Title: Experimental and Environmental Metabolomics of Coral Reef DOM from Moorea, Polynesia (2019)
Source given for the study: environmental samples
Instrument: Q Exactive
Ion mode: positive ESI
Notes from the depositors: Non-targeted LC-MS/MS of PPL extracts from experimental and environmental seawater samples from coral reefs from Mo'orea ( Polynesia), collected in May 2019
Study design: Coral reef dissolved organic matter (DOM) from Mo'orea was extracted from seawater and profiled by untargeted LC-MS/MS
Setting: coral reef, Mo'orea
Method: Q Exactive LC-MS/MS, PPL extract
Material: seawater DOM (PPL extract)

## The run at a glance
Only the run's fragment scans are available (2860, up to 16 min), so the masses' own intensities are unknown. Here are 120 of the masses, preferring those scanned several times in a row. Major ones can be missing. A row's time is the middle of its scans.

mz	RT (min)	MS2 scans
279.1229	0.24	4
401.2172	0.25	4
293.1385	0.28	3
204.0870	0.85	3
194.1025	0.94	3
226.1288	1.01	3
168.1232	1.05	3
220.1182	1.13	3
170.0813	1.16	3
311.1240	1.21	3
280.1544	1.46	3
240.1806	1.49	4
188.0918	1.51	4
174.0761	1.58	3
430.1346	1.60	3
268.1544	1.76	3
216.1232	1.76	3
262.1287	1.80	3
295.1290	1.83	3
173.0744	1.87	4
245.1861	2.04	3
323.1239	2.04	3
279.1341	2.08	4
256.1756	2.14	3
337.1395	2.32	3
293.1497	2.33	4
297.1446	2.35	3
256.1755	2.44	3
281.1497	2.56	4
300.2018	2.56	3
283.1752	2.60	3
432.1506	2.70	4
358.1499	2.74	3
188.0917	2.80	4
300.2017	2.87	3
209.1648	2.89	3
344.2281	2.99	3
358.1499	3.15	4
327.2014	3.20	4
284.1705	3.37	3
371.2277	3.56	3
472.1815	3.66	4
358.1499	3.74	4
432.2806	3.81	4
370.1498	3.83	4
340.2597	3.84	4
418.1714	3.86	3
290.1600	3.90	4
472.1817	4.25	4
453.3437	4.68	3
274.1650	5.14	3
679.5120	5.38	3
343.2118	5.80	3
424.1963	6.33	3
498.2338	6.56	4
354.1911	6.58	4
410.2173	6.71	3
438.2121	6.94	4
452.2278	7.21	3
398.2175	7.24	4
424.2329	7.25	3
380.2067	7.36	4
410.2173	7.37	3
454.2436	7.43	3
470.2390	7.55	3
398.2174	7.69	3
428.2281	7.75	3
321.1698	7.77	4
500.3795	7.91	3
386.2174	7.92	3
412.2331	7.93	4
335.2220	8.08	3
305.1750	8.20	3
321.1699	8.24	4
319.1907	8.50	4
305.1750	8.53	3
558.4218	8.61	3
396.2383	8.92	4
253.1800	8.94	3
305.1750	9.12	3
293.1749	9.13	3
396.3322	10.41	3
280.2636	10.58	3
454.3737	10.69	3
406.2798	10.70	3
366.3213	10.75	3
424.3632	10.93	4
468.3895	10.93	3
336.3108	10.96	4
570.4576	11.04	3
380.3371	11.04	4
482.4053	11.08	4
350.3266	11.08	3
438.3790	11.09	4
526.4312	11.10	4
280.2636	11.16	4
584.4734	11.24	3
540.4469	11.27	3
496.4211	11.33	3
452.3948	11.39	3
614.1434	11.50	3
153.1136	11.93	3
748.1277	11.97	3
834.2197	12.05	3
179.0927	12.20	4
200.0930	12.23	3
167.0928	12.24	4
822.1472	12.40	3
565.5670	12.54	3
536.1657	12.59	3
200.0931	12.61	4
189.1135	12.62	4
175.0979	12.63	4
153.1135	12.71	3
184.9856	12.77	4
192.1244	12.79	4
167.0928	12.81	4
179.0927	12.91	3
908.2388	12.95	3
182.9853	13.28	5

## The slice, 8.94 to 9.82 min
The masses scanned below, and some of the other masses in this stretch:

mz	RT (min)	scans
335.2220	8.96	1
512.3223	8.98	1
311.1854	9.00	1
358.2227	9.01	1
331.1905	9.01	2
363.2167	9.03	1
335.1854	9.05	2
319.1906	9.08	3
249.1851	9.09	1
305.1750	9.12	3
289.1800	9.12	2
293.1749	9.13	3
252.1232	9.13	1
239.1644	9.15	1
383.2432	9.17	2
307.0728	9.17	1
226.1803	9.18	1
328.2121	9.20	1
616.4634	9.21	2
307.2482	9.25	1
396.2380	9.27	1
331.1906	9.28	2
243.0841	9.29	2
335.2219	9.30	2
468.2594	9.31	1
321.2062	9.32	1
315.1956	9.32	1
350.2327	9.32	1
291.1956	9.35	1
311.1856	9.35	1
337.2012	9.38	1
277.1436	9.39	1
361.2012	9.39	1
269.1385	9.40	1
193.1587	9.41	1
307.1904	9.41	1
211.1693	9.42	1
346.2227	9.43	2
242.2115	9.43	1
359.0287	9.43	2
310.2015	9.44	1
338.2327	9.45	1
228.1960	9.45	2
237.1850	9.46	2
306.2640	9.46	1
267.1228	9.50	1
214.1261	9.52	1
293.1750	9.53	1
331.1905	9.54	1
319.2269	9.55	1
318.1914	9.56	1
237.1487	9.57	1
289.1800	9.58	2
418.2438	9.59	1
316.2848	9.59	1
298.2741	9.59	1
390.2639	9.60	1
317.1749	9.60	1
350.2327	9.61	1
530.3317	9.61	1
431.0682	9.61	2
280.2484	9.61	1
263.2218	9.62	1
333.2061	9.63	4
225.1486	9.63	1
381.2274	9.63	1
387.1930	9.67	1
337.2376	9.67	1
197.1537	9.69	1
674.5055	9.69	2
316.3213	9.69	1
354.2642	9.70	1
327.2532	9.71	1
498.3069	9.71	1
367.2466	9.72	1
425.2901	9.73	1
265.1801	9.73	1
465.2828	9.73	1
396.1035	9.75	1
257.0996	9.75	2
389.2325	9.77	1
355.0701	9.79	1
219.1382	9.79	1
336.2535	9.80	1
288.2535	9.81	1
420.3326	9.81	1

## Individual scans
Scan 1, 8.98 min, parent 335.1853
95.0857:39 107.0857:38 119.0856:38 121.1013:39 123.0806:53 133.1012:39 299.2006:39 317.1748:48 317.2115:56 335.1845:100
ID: Composition C19H27O5+; not identified further.
Assigned peaks: 95.0857: C7H11+; 107.0857: C8H11+; 119.0856: C9H11+; 121.1013: C9H13+; 123.0806: C8H11O+; 133.1012: C10H13+; 317.1748: C19H25O4+ (loss of H2O); 335.1845: C19H27O5+ precursor

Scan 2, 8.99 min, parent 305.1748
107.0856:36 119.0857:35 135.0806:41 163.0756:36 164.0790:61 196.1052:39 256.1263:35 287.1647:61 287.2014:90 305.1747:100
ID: Composition C18H25O4+; not identified further.
Assigned peaks: 107.0856: C8H11+; 119.0857: C9H11+; 135.0806: C9H11O+; 163.0756: C10H11O2+; 287.1647: C18H23O3+ (loss of H2O); 305.1747: C18H25O4+ precursor

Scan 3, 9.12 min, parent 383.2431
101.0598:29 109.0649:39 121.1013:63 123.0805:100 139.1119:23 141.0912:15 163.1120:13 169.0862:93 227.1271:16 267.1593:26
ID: Ion C21H35O6+, likely [M+H]+ of C21H34O6; structure open.
Assigned peaks: 101.0598: C5H9O2+; 109.0649: C7H9O+; 121.1013: C9H13+; 123.0805: C8H11O+; 139.1119: C9H15O+; 141.0912: C8H13O2+; 163.1120: C11H15O+; 169.0862: C9H13O3+; 227.1271: C12H19O4+; 267.1593: C15H23O4+

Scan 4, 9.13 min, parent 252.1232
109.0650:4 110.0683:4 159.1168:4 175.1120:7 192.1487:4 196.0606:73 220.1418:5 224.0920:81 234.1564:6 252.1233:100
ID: [M+H]+ of C13H17NO4; best candidate, uncertain: CCOC(=O)c1cc(C(=O)OCC)c(C)nc1C. Class: Pyridines and derivatives.
Chance of each structure for C13H17NO4 [M+H]+: CCOC(=O)c1cc(C(=O)OCC)c(C)nc1C, p=0.70; diethyl 2-ethylpyridine-3,5-dicarboxylate, CCOC(=O)c1cnc(CC)c(C(=O)OCC)c1, p=0.08; not listed, p=0.22
Assigned peaks: 109.0650: C7H9O+; 159.1168: C12H15+ (loss of CH3NO4); 175.1120: C12H15O+ (loss of CH3NO3); 196.0606: C9H10NO4+ (loss of C4H8); 224.0920: C11H14NO4+ (loss of C2H4); 252.1233: C13H18NO4+ precursor

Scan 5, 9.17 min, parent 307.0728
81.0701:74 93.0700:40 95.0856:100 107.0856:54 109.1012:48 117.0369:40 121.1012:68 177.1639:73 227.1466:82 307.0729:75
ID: Fragments with one fitting formula: 121.1012 C9H13+, 109.1012 C8H13+, 107.0856 C8H11+, 95.0856 C7H11+, 93.0700 C7H9+, 81.0701 C6H9+.

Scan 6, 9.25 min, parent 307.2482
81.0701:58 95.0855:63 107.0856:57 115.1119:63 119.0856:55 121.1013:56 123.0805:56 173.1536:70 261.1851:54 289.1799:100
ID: Ion C16H35O5+, likely [M+H]+ of C16H34O5; structure open. Class: Organooxygen compounds.
Chance of each structure for C16H34O5 [M+H]+: CCCCOCC(C)OCC(C)OCC(C)OCC(C)O, p=0.09; 2-[2-[2-(2-butoxypropoxy)propoxy]propoxy]propan-1-ol, CCCCOC(C)COC(C)COC(C)COC(C)CO, p=0.03; not listed, p=0.88
Assigned peaks: 81.0701: C6H9+; 95.0855: C7H11+; 107.0856: C8H11+; 115.1119: C7H15O+; 119.0856: C9H11+; 121.1013: C9H13+; 123.0805: C8H11O+; 173.1536: C10H21O2+

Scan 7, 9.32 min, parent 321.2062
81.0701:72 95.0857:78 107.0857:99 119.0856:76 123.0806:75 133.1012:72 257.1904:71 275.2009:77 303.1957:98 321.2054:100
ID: Composition C19H29O4+; not identified further. A better scan would help confirm this.
Assigned peaks: 81.0701: C6H9+; 95.0857: C7H11+; 107.0857: C8H11+; 119.0856: C9H11+; 123.0806: C8H11O+; 133.1012: C10H13+; 257.1904: C18H25O+ (loss of CH2O2 + H2O); 275.2009: C18H27O2+ (loss of CH2O2); 303.1957: C19H27O3+ (loss of H2O); 321.2054: C19H29O4+ precursor

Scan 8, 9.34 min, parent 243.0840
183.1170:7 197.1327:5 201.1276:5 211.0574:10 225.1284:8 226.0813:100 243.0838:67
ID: Ion C15H15OS+, likely [M+H]+ of C15H14OS; structure open.
Chance of each structure for C15H14OS [M+H]+: 9,9-dimethylthioxanthene 10-oxide, CC1(C)c2ccccc2S(=O)c2ccccc21, p=0.10; 2,7-dimethyl-9H-thioxanthene 10-oxide, Cc1ccc2c(c1)Cc1cc(C)ccc1S2=O, p=0.07; 2-ethyl-8-methyldibenzothiophene 5-oxide, CCc1ccc2c(c1)-c1cc(C)ccc1S2=O, p=0.04; 1,2-dimethyl-9H-thioxanthene 10-oxide, Cc1ccc2c(c1C)Cc1ccccc1S2=O, p=0.04; not listed, p=0.75
Assigned peaks: 183.1170: C14H15+ (loss of COS); 211.0574: C14H11S+ (loss of CH4O); 226.0813: C15H14S+•; 243.0838: C15H15OS+ precursor

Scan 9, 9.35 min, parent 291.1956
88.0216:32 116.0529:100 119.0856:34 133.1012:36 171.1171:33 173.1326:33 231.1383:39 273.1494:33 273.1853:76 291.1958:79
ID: Composition C18H27O3+; not identified further.
Assigned peaks: 119.0856: C9H11+; 133.1012: C10H13+; 171.1171: C13H15+; 173.1326: C13H17+; 231.1383: C15H19O2+ (loss of C3H8O); 273.1853: C18H25O2+ (loss of H2O); 291.1958: C18H27O3+ precursor

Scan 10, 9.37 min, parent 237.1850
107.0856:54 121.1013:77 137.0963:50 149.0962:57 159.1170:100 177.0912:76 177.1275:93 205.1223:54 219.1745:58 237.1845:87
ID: Composition C15H25O2+; not identified further.
Assigned peaks: 107.0856: C8H11+; 121.1013: C9H13+; 137.0963: C9H13O+; 149.0962: C10H13O+ (loss of C5H12O); 159.1170: C12H15+; 177.1275: C12H17O+ (loss of C3H8O); 219.1745: C15H23O+ (loss of H2O); 237.1845: C15H25O2+ precursor

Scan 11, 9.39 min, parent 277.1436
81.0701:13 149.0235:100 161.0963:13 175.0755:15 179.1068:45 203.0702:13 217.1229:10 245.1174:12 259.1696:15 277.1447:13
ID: Composition C16H21O4+; not identified further.
Assigned peaks: 81.0701: C6H9+; 149.0235: C8H5O3+; 161.0963: C11H13O+; 175.0755: C11H11O2+; 179.1068: C11H15O2+ (loss of C5H6O2); 203.0702: C12H11O3+ (loss of C4H10O); 217.1229: C14H17O2+ (loss of C2H4O2); 245.1174: C15H17O3+ (loss of CH4O); 277.1447: C16H21O4+ precursor

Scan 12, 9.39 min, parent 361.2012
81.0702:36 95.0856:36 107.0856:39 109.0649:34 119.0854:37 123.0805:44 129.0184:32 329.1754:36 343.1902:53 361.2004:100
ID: Composition C21H29O5+; not identified further.
Assigned peaks: 81.0702: C6H9+; 95.0856: C7H11+; 107.0856: C8H11+; 109.0649: C7H9O+; 119.0854: C9H11+; 123.0805: C8H11O+; 129.0184: C5H5O4+; 329.1754: C20H25O4+ (loss of CH4O); 343.1902: C21H27O4+ (loss of H2O); 361.2004: C21H29O5+ precursor

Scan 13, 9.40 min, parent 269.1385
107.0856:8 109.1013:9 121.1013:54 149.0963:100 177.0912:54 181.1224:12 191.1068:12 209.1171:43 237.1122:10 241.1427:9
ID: Composition C14H21O5+; not identified further.
Assigned peaks: 107.0856: C8H11+; 109.1013: C8H13+; 121.1013: C9H13+; 149.0963: C10H13O+; 177.0912: C11H13O2+ (loss of C3H8O3); 181.1224: C11H17O2+ (loss of C3H4O3); 191.1068: C12H15O2+ (loss of C2H6O3); 209.1171: C12H17O3+ (loss of C2H4O2); 237.1122: C13H17O4+ (loss of CH4O); 241.1427: C13H21O4+ (loss of CO)

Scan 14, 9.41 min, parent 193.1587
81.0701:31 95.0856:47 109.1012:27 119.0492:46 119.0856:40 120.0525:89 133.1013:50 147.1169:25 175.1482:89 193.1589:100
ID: Composition C13H21O+; not identified further. May be an in-source fragment.
Assigned peaks: 81.0701: C6H9+; 95.0856: C7H11+ (loss of C6H10O); 109.1012: C8H13+ (loss of C5H8O); 119.0856: C9H11+ (loss of C4H10O); 133.1013: C10H13+ (loss of C3H8O); 147.1169: C11H15+ (loss of C2H6O); 175.1482: C13H19+ (loss of H2O); 193.1589: C13H21O+ precursor

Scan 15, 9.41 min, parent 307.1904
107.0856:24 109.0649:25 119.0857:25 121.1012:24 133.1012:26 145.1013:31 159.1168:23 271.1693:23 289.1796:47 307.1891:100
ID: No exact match. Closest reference: Damsin, C=C1C(=O)OC2C1CCC(C)C1CCC(=O)C12C ([M+H]+ 249.1485), shifted by +58.0419 (+C3H6O). That gives C18H26O4 ([M+H]+). The link is tentative.
Assigned peaks: 107.0856: C8H11+; 109.0649: C7H9O+; 119.0857: C9H11+; 121.1012: C9H13+; 133.1012: C10H13+; 145.1013: C11H13+; 159.1168: C12H15+; 271.1693: C18H23O2+ (loss of 2 H2O); 289.1796: C18H25O3+ (loss of H2O); 307.1891: C18H27O4+ precursor

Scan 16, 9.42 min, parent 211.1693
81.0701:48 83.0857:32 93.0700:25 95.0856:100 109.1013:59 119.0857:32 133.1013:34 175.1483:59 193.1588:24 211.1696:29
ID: Likely the lipid FA 13:1;O (C13H24O3, [M+H-H2O]+).
Assigned peaks: 81.0701: C6H9+; 83.0857: C6H11+; 93.0700: C7H9+; 95.0856: C7H11+; 109.1013: C8H13+; 133.1013: C10H13+; 175.1483: C13H19+ (loss of 2 H2O); 193.1588: C13H21O+ (loss of H2O); 211.1696: C13H23O2+ precursor

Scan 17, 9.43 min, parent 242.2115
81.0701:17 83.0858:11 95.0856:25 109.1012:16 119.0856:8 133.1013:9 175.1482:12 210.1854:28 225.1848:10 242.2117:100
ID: Composition C14H28NO2+; not identified further.
Assigned peaks: 81.0701: C6H9+; 83.0858: C6H11+; 95.0856: C7H11+; 109.1012: C8H13+; 119.0856: C9H11+; 133.1013: C10H13+; 175.1482: C13H19+; 210.1854: C13H24NO+ (loss of CH4O); 225.1848: C14H25O2+ (loss of NH3); 242.2117: C14H28NO2+ precursor

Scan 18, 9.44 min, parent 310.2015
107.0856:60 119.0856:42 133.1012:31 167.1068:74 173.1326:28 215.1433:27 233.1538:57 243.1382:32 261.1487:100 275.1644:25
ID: Composition C17H28NO4+; not identified further.
Assigned peaks: 107.0856: C8H11+; 119.0856: C9H11+; 133.1012: C10H13+; 167.1068: C10H15O2+; 173.1326: C13H17+; 215.1433: C15H19O+; 233.1538: C15H21O2+ (loss of C2H7NO2); 243.1382: C16H19O2+; 261.1487: C16H21O3+; 275.1644: C17H23O3+ (loss of H2O + NH3)

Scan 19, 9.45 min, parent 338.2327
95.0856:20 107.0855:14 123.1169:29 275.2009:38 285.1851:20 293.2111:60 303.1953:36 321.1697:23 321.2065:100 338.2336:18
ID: Ion C19H32NO4+, likely [M+NH4]+ of C19H28O4; structure open.
Assigned peaks: 95.0856: C7H11+; 107.0855: C8H11+; 123.1169: C9H15+; 275.2009: C18H27O2+ (loss of CH5NO2); 285.1851: C19H25O2+ (loss of 2 H2O + NH3); 293.2111: C18H29O3+ (loss of CH3NO); 303.1953: C19H27O3+ (loss of H2O + NH3); 321.2065: C19H29O4+ (loss of NH3); 338.2336: C19H32NO4+ precursor

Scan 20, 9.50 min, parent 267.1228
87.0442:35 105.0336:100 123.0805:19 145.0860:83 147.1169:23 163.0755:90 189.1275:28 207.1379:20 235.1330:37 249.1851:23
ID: Ion C14H19O5+, likely [M+H]+ of C14H18O5; structure open. Class: Benzene and substituted derivatives.
Assigned peaks: 87.0442: C4H7O2+; 105.0336: C7H5O+; 123.0805: C8H11O+; 145.0860: C7H13O3+; 147.1169: C11H15+; 163.0755: C10H11O2+; 189.1275: C13H17O+ (loss of CH2O4)

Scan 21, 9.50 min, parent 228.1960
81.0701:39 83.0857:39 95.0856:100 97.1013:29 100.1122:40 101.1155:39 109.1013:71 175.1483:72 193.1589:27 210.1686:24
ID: Composition C13H26NO2+; not identified further. Class: Fatty Acyls.
Assigned peaks: 81.0701: C6H9+; 83.0857: C6H11+; 95.0856: C7H11+; 97.1013: C7H13+; 100.1122: C6H14N+; 109.1013: C8H13+; 175.1483: C13H19+ (loss of 2 H2O + NH3); 193.1589: C13H21O+ (loss of H2O + NH3)

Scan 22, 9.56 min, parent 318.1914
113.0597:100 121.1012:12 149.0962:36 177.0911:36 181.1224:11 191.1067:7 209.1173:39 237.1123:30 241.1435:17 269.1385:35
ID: Ion C15H28NO6+, likely [M+NH4]+ of C15H24O6; structure open.
Assigned peaks: 113.0597: C6H9O2+; 121.1012: C9H13+; 149.0962: C10H13O+; 181.1224: C11H17O2+; 191.1067: C12H15O2+; 209.1173: C12H17O3+; 237.1123: C13H17O4+; 241.1435: C13H21O4+ (loss of C2H7NO2); 269.1385: C14H21O5+

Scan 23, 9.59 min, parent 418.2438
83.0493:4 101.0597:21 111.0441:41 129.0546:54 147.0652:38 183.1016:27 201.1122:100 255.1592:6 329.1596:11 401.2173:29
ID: Formula C20H32O8, ion [M+NH4]+. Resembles (AA-BD)2 cylic (O=C1CCCCC(=O)OCCCCOC(=O)CCCCC(=O)OCCCCO1) but not peak for peak; possibly an isomer.
Assigned peaks: 83.0493: C5H7O+; 101.0597: C5H9O2+; 111.0441: C6H7O2+; 129.0546: C6H9O3+; 147.0652: C6H11O4+; 183.1016: C10H15O3+; 201.1122: C10H17O4+; 255.1592: C14H23O4+; 401.2173: C20H33O8+ (loss of NH3)

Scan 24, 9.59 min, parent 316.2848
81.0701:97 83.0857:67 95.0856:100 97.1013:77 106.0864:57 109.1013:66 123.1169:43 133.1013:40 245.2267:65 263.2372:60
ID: Composition C18H38NO3+; not identified further.
Assigned peaks: 81.0701: C6H9+; 83.0857: C6H11+; 95.0856: C7H11+; 97.1013: C7H13+; 109.1013: C8H13+; 123.1169: C9H15+; 133.1013: C10H13+; 245.2267: C18H29+; 263.2372: C18H31O+ (loss of 2 H2O + NH3)

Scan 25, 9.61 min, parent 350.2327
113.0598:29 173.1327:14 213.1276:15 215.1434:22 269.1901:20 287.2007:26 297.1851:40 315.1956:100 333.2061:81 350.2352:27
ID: Ion C20H32NO4+, likely [M+NH4]+ of C20H28O4; structure open.
Assigned peaks: 113.0598: C6H9O2+; 173.1327: C13H17+; 215.1434: C15H19O+; 269.1901: C19H25O+; 287.2007: C19H27O2+ (loss of CH5NO2); 297.1851: C20H25O2+ (loss of 2 H2O + NH3); 315.1956: C20H27O3+ (loss of H2O + NH3); 333.2061: C20H29O4+ (loss of NH3); 350.2352: C20H32NO4+ precursor

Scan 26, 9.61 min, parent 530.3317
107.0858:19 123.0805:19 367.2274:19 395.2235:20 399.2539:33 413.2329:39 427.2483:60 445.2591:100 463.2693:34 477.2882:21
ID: Ion C27H48NO9+, likely [M+NH4]+ of C27H44O9; structure open.
Assigned peaks: 107.0858: C8H11+; 123.0805: C8H11O+; 367.2274: C24H31O3+; 399.2539: C25H35O4+; 413.2329: C25H33O5+; 427.2483: C26H35O5+; 445.2591: C26H37O6+; 463.2693: C26H39O7+

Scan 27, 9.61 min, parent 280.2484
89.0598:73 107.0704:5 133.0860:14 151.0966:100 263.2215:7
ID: Ion C14H34NO4+, likely [M+NH4]+ of C14H30O4; structure open. Class: Organooxygen compounds.
Chance of each structure for C14H30O4 [M+NH4]+: 2-[2-(2-octoxyethoxy)ethoxy]ethanol, CCCCCCCCOCCOCCOCCO, p=0.43; not listed, p=0.57
Assigned peaks: 107.0704: C4H11O3+; 151.0966: C6H15O4+; 263.2215: C14H31O4+ (loss of NH3)

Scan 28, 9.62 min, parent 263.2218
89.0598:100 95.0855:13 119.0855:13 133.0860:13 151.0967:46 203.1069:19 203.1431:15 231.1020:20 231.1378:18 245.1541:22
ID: Appears at about the same time as scan 27, and together they fit one molecule, C14H30O4, as [M+NH4]+ there and [M+H]+ here. [M+H]+ of C14H30O4; a weak lead is 2-[2-(2-octoxyethoxy)ethoxy]ethanol, CCCCCCCCOCCOCCOCCO or something close to it. Class: Organooxygen compounds.
Chance of each structure for C14H30O4 [M+H]+: 2-[2-(2-octoxyethoxy)ethoxy]ethanol, CCCCCCCCOCCOCCOCCO, p=0.20; not listed, p=0.80
Assigned peaks: 95.0855: C7H11+; 119.0855: C9H11+; 151.0967: C6H15O4+

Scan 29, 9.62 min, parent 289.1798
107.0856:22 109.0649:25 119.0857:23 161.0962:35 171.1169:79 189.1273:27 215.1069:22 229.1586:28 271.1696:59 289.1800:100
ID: Composition C18H25O3+; not identified further.
Assigned peaks: 107.0856: C8H11+; 109.0649: C7H9O+; 119.0857: C9H11+; 161.0962: C11H13O+; 171.1169: C13H15+; 189.1273: C13H17O+; 215.1069: C14H15O2+ (loss of C4H10O); 229.1586: C16H21O+ (loss of C2H4O2); 271.1696: C18H23O2+ (loss of H2O); 289.1800: C18H25O3+ precursor

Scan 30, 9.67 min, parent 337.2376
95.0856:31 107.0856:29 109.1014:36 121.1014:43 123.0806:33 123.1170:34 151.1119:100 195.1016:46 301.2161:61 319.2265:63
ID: Composition C20H33O4+; not identified further.
Assigned peaks: 95.0856: C7H11+; 107.0856: C8H11+; 109.1014: C8H13+; 121.1014: C9H13+; 123.0806: C8H11O+; 123.1170: C9H15+; 151.1119: C10H15O+; 195.1016: C11H15O3+; 301.2161: C20H29O2+ (loss of 2 H2O); 319.2265: C20H31O3+ (loss of H2O)

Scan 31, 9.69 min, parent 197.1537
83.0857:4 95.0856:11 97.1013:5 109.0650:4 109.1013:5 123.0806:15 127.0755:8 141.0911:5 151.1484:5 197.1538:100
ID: Ion C12H21O2+, likely [M+H]+ of C12H20O2; structure open.
Chance of each structure for C12H20O2 [M+H]+: 3,4,5-Trimethyl-5-pentyl-5H-furan-2-one, CCCCCC1(C)OC(=O)C(C)=C1C, p=0.09; 2-hexyl-2,5-dimethylfuran-3-one, CCCCCCC1(C)OC(C)=CC1=O, p=0.04; 4-hexyl-5,5-dimethylfuran-2-one, CCCCCCC1=CC(=O)OC1(C)C, p=0.03; not listed, p=0.84
Assigned peaks: 83.0857: C6H11+; 95.0856: C7H11+; 97.1013: C7H13+; 109.0650: C7H9O+ (loss of C5H12O); 109.1013: C8H13+ (loss of C4H8O2); 123.0806: C8H11O+ (loss of C4H10O); 127.0755: C7H11O2+ (loss of C5H10); 141.0911: C8H13O2+ (loss of C4H8); 151.1484: C11H19+ (loss of CH2O2); 197.1538: C12H21O2+ precursor

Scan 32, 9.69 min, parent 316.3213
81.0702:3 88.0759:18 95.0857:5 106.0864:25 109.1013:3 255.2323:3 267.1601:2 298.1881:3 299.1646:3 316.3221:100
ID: Composition C19H42NO2+; not identified further.
Assigned peaks: 81.0702: C6H9+; 95.0857: C7H11+; 109.1013: C8H13+; 316.3221: C19H42NO2+ precursor

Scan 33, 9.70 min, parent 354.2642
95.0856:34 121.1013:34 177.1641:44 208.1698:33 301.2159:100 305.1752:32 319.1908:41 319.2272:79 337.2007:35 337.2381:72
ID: Composition C20H36NO4+; not identified further.
Assigned peaks: 95.0856: C7H11+; 121.1013: C9H13+; 177.1641: C13H21+; 208.1698: C13H22NO+; 301.2159: C20H29O2+ (loss of 2 H2O + NH3); 319.2272: C20H31O3+ (loss of H2O + NH3); 337.2381: C20H33O4+ (loss of NH3)

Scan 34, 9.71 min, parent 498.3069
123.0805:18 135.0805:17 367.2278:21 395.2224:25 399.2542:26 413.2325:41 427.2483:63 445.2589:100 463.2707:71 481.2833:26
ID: Ion C26H44NO8+, likely [M+NH4]+ of C26H40O8; structure open.
Assigned peaks: 123.0805: C8H11O+; 135.0805: C9H11O+; 367.2278: C24H31O3+; 395.2224: C25H31O4+; 399.2542: C25H35O4+; 413.2325: C25H33O5+; 427.2483: C26H35O5+; 445.2589: C26H37O6+ (loss of 2 H2O + NH3); 463.2707: C26H39O7+ (loss of H2O + NH3)

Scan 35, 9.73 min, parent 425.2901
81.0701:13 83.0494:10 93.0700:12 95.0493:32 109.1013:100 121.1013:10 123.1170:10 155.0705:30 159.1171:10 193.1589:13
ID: Ion C24H41O6+, likely [M+H]+ of C24H40O6; structure open.
Assigned peaks: 81.0701: C6H9+; 83.0494: C5H7O+; 93.0700: C7H9+; 95.0493: C6H7O+; 109.1013: C8H13+; 121.1013: C9H13+; 123.1170: C9H15+; 155.0705: C8H11O3+; 159.1171: C12H15+; 193.1589: C13H21O+

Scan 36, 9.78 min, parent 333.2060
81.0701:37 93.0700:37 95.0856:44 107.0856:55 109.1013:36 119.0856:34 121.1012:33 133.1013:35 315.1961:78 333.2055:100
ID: Composition C20H29O4+; not identified further.
Assigned peaks: 81.0701: C6H9+; 93.0700: C7H9+; 95.0856: C7H11+; 107.0856: C8H11+; 109.1013: C8H13+; 119.0856: C9H11+; 121.1012: C9H13+; 133.1013: C10H13+; 315.1961: C20H27O3+ (loss of H2O); 333.2055: C20H29O4+ precursor

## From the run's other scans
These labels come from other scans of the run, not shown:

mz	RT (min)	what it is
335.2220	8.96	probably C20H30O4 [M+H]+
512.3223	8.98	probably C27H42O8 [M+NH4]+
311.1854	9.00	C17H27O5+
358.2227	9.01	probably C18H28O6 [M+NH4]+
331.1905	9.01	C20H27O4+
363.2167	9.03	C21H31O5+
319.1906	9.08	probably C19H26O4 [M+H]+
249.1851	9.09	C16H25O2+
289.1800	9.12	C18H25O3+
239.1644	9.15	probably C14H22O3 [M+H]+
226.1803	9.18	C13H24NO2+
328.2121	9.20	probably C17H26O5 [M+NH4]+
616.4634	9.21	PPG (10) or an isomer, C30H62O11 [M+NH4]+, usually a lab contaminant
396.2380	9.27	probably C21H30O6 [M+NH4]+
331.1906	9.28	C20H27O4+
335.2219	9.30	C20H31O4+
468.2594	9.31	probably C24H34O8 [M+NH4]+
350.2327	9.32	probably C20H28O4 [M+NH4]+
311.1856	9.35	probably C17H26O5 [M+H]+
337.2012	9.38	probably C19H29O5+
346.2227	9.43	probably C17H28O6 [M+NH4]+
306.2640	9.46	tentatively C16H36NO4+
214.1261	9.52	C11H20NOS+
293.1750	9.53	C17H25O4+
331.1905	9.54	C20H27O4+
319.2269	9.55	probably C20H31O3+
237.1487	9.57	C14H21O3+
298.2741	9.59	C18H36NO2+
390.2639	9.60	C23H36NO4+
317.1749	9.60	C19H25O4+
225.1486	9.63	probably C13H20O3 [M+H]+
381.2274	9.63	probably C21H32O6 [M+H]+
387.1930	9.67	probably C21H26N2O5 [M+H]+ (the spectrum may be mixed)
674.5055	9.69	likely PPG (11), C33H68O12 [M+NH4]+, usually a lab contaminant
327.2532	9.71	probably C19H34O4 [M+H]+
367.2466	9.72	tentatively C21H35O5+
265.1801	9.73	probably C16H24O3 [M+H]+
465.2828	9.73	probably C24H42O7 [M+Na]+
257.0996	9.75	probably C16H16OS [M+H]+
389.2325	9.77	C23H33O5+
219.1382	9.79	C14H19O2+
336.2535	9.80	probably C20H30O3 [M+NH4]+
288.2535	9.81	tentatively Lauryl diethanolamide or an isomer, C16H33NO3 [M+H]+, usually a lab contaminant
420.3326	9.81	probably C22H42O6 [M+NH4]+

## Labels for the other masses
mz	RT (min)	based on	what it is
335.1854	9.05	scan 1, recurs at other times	C19H27O5+ (perhaps background, or a peak's tail)
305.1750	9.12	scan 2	C18H25O4+
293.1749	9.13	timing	probably [M+H-H2O]+ of the molecule that gives 328.2121 (C17H26O5)
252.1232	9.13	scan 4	tentatively CCOC(=O)c1cc(C(=O)OCC)c(C)nc1C, C13H17NO4 [M+H]+
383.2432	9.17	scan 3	probably C21H34O6 [M+H]+
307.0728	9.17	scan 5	unassigned
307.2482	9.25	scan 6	probably C16H34O5 [M+H]+
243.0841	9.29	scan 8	probably C15H14OS [M+H]+
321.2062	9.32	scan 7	probably C19H29O4+
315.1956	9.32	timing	probably [M+H-H2O]+ of the molecule that gives 350.2327 (C20H28O4)
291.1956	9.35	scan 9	C18H27O3+
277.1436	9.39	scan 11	C16H21O4+
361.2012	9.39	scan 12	C21H29O5+
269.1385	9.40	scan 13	C14H21O5+
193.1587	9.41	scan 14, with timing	probably [M+H-2H2O]+ of the molecule that gives 211.1693 (likely FA 13:1;O)
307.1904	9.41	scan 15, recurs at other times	probably C18H26O4 [M+H]+ (perhaps background, or a peak's tail)
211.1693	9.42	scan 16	likely FA 13:1;O, C13H24O3 [M+H-H2O]+
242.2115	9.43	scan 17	C14H28NO2+
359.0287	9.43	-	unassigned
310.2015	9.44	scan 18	C17H28NO4+
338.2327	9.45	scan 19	probably C19H28O4 [M+NH4]+
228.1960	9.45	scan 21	C13H26NO2+
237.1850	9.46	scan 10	C15H25O2+
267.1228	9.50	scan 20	probably C14H18O5 [M+H]+
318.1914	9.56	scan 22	probably C15H24O6 [M+NH4]+
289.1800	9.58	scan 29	C18H25O3+
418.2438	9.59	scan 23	tentatively (AA-BD)2 cylic or an isomer, C20H32O8 [M+NH4]+, usually a lab contaminant
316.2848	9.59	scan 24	C18H38NO3+
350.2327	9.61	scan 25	probably C20H28O4 [M+NH4]+
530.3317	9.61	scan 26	probably C27H44O9 [M+NH4]+
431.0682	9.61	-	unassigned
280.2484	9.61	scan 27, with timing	probably [M+NH4]+ of the molecule that gives 263.2218 (tentatively 2-[2-(2-octoxyethoxy)ethoxy]ethanol or an isomer), usually a lab contaminant
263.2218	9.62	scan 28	tentatively 2-[2-(2-octoxyethoxy)ethoxy]ethanol or an isomer, C14H30O4 [M+H]+, usually a lab contaminant
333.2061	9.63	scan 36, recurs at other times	C20H29O4+ (perhaps background, or a peak's tail)
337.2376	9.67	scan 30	C20H33O4+
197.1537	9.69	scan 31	probably C12H20O2 [M+H]+
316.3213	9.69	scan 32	C19H42NO2+
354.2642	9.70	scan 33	C20H36NO4+
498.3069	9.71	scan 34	probably C26H40O8 [M+NH4]+
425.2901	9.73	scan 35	probably C24H40O6 [M+H]+
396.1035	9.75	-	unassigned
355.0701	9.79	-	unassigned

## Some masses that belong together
- At 9.20 min, 2 masses probably come from one molecule, C17H26O5: 328.2121 [M+NH4]+ and 293.1749 [M+H-H2O]+.
- At 9.32 min, 2 masses probably come from one molecule, C20H28O4: 350.2327 [M+NH4]+ and 315.1956 [M+H-H2O]+.
- At 9.42 min, 2 masses probably come from one molecule, likely FA 13:1;O (C13H24O3): 211.1693 [M+H-H2O]+ and 193.1587 [M+H-2H2O]+.
- At 9.62 min, 2 masses probably come from one molecule, tentatively 2-[2-(2-octoxyethoxy)ethoxy]ethanol or an isomer (C14H30O4), usually a lab contaminant: 263.2218 [M+H]+ and 280.2484 [M+NH4]+.